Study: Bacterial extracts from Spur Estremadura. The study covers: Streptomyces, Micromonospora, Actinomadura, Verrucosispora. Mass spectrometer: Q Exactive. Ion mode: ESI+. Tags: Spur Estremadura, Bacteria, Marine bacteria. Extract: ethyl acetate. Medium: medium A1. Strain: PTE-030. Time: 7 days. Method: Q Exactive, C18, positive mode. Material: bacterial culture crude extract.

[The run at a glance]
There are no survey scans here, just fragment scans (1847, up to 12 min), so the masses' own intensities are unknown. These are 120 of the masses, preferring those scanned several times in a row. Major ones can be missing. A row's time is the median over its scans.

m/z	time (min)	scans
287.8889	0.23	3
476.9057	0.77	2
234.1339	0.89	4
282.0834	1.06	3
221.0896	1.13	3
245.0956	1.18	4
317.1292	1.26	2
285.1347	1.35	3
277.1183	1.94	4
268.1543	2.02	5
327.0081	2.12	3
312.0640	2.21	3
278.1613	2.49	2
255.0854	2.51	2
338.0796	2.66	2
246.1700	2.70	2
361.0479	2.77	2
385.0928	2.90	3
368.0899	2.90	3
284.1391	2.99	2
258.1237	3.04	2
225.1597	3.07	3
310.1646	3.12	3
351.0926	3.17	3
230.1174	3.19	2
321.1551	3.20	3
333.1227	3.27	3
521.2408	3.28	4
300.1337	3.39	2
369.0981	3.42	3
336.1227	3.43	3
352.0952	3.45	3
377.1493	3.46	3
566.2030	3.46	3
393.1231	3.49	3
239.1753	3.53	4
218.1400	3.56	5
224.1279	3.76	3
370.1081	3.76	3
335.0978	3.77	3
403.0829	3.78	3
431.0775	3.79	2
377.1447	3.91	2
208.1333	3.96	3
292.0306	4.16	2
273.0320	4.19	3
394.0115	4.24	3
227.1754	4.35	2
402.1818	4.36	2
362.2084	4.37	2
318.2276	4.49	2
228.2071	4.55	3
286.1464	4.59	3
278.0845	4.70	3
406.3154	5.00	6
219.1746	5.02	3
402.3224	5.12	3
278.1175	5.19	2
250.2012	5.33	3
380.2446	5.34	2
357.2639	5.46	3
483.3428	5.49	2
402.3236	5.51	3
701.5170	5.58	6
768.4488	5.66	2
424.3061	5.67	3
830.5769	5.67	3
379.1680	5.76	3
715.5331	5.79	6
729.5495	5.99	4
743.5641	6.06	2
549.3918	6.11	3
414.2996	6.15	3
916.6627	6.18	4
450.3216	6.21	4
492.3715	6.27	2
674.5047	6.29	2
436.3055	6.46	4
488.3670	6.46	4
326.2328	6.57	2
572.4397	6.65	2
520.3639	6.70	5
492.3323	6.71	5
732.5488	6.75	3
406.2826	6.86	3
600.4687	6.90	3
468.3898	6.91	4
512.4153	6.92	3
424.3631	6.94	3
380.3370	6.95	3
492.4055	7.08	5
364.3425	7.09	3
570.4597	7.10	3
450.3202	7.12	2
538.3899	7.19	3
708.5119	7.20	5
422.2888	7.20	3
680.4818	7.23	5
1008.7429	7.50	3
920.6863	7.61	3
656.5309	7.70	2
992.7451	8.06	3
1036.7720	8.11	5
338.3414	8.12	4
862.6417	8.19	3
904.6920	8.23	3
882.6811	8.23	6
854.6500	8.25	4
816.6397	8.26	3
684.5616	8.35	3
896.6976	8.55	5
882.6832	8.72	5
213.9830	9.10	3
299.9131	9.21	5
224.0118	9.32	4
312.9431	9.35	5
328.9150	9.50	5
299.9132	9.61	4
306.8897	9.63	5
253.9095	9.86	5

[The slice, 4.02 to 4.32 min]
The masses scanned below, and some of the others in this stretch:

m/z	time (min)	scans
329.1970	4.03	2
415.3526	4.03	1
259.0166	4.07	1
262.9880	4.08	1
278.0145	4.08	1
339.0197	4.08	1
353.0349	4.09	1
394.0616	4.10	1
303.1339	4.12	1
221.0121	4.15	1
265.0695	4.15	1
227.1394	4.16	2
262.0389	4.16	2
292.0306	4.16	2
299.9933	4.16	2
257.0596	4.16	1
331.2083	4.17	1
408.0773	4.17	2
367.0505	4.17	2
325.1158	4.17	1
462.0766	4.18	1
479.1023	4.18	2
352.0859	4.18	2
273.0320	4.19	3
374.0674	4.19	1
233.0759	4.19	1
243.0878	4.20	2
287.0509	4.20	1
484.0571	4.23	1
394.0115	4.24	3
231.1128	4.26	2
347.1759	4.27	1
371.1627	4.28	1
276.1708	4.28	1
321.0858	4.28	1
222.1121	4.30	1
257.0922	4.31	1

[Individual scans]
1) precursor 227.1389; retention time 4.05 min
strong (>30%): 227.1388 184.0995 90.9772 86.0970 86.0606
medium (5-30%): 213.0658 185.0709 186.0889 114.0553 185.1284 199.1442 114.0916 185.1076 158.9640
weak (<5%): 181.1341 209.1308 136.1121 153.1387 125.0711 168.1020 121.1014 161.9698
Composition C11H19N2O3+; not identified further.

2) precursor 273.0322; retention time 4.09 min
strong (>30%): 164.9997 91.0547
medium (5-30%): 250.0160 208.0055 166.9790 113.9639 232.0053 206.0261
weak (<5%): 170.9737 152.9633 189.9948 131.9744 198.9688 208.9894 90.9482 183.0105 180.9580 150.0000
Probably not a sample metabolite as such: iron adduct ion, FeC12H13N2O2+.

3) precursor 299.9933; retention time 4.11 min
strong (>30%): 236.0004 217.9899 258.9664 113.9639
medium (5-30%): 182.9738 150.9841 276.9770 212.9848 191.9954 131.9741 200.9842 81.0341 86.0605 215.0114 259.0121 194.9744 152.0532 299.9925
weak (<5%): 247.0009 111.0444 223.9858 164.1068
Small ions: 86.0605 C4H8NO+, 81.0341 C5H5O+.

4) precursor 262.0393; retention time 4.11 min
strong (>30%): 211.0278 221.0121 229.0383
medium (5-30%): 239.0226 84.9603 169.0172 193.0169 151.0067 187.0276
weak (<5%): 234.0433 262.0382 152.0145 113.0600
Likely metal adduct ion.

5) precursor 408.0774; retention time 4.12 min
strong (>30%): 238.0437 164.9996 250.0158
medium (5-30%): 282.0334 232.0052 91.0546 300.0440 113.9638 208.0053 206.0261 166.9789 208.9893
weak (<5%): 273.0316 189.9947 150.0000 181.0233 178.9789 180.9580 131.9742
Probably not a sample metabolite as such: iron adduct ion, FeC14H26NO7S+.

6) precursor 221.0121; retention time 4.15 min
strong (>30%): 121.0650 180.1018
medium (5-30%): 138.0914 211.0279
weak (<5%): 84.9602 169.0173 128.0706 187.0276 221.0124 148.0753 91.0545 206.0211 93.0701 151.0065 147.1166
No annotation.

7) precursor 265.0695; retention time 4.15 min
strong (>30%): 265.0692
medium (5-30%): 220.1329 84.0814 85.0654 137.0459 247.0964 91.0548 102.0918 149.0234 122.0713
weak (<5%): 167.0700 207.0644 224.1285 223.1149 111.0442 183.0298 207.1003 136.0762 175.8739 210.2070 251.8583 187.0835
Composition C12H10N4NaO2+; not identified further. This ion alone may not settle the call.

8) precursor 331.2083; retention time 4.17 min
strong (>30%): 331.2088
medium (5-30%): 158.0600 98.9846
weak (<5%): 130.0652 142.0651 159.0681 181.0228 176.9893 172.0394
Best ion formula, uncertain: C15H32NaO6+. This ion alone may not settle the call.

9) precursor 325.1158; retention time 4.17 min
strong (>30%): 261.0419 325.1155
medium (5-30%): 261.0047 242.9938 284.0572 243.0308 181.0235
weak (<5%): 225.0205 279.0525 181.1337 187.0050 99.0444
Best ion formula, uncertain: C16H18N2NaO4+. This ion alone may not settle the call.

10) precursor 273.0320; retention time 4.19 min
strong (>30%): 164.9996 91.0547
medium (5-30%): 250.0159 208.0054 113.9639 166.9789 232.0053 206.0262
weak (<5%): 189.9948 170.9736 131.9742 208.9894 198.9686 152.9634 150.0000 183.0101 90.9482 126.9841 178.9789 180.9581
Probably not a sample metabolite as such: iron adduct ion, FeC12H13N2O2+.

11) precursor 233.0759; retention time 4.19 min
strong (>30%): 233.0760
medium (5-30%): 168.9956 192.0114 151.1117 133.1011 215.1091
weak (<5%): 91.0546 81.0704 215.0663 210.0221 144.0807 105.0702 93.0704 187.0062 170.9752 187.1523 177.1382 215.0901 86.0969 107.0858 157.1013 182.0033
Losses from the precursor: H2O to 215.0663. Small ions: 144.0807 C10H10N+, 133.1011 C10H13+, 107.0858 C8H11+, 105.0702 C8H9+, 93.0704 C7H9+, 91.0546 C7H7+, 81.0704 C6H9+. Possible markers: 91.0546 (benzyl or tropylium).

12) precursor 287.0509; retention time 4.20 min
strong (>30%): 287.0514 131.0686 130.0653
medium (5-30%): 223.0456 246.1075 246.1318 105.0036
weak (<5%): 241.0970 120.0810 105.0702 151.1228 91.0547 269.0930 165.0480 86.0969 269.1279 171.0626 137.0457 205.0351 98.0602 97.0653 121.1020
Candidate ion formulas, none certain: C8H11ClF3N4O2+ 0.87. The first would be C8H10ClF3N4O2 as [M+H]+. Under C8H11ClF3N4O2+: peaks explained: 205.0351 C5H9ClF3N2O+, 171.0626 C6H10F3O2+, 137.0457 C5H5N4O+, 98.0602 C5H8NO+, 97.0653 C6H9O+.

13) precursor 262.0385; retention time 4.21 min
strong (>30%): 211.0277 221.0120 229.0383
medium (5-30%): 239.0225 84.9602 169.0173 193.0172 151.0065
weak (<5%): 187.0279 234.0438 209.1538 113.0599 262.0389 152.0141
Likely metal adduct ion.

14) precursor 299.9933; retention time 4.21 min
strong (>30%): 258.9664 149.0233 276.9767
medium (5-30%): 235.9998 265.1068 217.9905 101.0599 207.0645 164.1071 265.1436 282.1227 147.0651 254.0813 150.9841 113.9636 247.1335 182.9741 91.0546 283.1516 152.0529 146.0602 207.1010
Small ions: 91.0546 C7H7+.

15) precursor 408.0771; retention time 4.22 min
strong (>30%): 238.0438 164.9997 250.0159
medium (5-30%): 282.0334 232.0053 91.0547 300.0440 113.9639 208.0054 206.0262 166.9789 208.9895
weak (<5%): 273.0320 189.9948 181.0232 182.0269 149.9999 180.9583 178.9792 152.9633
Probably not a sample metabolite as such: iron adduct ion, FeC14H26NO7S+.

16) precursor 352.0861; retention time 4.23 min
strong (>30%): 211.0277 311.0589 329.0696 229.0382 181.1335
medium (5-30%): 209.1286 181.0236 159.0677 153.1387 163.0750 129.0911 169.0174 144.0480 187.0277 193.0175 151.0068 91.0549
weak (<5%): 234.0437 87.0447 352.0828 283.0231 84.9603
Small ions: 129.0911 C7H13O2+, 91.0549 C7H7+.

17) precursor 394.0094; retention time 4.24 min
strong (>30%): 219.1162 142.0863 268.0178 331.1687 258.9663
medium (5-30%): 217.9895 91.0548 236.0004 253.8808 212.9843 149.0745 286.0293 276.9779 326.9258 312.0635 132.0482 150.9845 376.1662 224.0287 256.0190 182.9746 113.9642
Small ions: 142.0863 C7H12NO2+, 91.0548 C7H7+. Possible markers: 91.0548 (benzyl or tropylium).

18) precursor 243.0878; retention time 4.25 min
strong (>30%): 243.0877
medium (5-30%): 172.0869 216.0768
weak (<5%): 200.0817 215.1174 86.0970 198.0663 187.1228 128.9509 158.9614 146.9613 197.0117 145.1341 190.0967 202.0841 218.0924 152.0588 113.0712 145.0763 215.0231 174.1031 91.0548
lumichrome, Cc1cc2nc3[nH]c(=O)[nH]c(=O)c3nc2cc1C; C12H10N4O2, [M+H]+. No standard was run. Class: Pteridines and derivatives.
Annotated peaks:
243.0877 precursor
216.0768 C11H10N3O2+ (HCN lost)
200.0817 C11H10N3O+ (HNCO lost)
198.0663 C11H8N3O+ (CH3NO lost)
172.0869 C10H10N3+ (C2HNO2 lost)
145.0763 C9H9N2+ (C3H2N2O2 lost)
Candidates for C12H10N4O2 [M+H]+, with the chance of each:
lumichrome, Cc1cc2nc3[nH]c(=O)[nH]c(=O)c3nc2cc1C (0.92)
something else (0.08)

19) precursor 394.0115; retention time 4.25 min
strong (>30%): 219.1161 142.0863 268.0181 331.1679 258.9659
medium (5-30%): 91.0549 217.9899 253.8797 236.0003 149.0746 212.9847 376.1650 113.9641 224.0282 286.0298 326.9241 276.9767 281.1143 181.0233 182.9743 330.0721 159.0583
Small ions: 142.0863 C7H12NO2+, 91.0549 C7H7+. Possible markers: 91.0549 (benzyl or tropylium).

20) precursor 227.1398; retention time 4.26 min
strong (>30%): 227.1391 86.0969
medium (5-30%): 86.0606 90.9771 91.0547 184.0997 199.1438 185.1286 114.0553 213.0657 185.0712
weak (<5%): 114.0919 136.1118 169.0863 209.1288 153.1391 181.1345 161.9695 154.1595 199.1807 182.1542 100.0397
Tentatively cyclo(L-Leu-L-4-Hyp), CC(C)CC1NC(=O)C2CC(O)CN2C1=O or a related isomer (C11H18N2O3, [M+H]+). Class: Carboxylic acids and derivatives.
Annotated peaks:
227.1391 precursor
209.1288 C11H17N2O2+ (H2O lost)
199.1438 C10H19N2O2+ (CO lost)
185.1286 C9H17N2O2+ (C2H2O lost)
181.1345 C10H17N2O+ (CH2O2 lost)
169.0863 C9H13O3+ (C2H6N2 lost)
153.1391 C9H17N2+ (C2H2O3 lost)
136.1118 C9H14N+ (C2H5NO3 lost)
114.0919 C6H12NO+
114.0553 C5H8NO2+
100.0397 C4H6NO2+
91.0547 C7H7+
86.0969 C5H12N+
86.0606 C4H8NO+
Candidates for C11H18N2O3 [M+H]+, with the chance of each:
cyclo(L-Leu-L-4-Hyp), CC(C)CC1NC(=O)C2CC(O)CN2C1=O (0.09)
CCC(C)C1NC(=O)C2CC(O)CN2C1=O (0.03)
something else (0.88)

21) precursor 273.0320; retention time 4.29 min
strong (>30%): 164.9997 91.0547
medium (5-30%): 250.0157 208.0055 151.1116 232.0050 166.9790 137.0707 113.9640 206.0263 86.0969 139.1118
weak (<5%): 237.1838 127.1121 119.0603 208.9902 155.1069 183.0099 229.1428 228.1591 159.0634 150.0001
Probably not a sample metabolite as such: iron adduct ion, FeC12H13N2O2+.

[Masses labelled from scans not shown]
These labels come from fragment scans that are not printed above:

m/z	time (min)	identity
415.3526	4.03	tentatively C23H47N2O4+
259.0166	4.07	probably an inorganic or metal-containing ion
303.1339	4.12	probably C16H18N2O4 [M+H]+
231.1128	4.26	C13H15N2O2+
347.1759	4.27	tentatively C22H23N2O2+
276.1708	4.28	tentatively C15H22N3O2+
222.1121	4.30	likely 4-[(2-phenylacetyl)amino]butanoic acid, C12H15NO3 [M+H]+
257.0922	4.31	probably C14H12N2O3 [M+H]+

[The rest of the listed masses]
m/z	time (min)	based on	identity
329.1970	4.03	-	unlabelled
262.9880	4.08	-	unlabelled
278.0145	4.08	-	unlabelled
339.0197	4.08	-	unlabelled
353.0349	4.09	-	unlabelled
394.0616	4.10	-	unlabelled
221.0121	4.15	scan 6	unlabelled
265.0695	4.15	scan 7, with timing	probably [M+Na]+ of the molecule that gives 243.0878 (lumichrome)
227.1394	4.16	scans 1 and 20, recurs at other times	tentatively cyclo(L-Leu-L-4-Hyp) or an isomer, C11H18N2O3 [M+H]+ (perhaps background, or a peak's tail)
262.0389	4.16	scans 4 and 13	probably a metal adduct ion
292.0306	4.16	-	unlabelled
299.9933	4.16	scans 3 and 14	unlabelled
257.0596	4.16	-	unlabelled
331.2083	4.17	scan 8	tentatively C15H32NaO6+
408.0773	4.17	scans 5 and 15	probably an iron adduct ion
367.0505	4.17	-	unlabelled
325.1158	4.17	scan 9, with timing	probably [M+Na]+ of the molecule that gives 303.1339 (C16H18N2O4)
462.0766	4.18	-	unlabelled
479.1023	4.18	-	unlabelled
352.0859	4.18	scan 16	unlabelled
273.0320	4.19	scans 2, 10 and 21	probably an iron adduct ion
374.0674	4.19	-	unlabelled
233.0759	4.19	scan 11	unlabelled
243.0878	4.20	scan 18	lumichrome, C12H10N4O2 [M+H]+
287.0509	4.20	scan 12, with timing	probably [M+2Na-H]+ of the molecule that gives 243.0878 (lumichrome)
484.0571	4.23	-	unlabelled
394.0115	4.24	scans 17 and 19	unlabelled
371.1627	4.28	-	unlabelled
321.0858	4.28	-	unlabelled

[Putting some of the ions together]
- At 4.12 min, 2 masses probably come from one molecule, C16H18N2O4: 303.1339 [M+H]+ and 325.1158 [M+Na]+.
- At 4.20 min, 3 masses probably come from one molecule, lumichrome (C12H10N4O2): 243.0878 [M+H]+, 265.0695 [M+Na]+ and 287.0509 [M+2Na-H]+.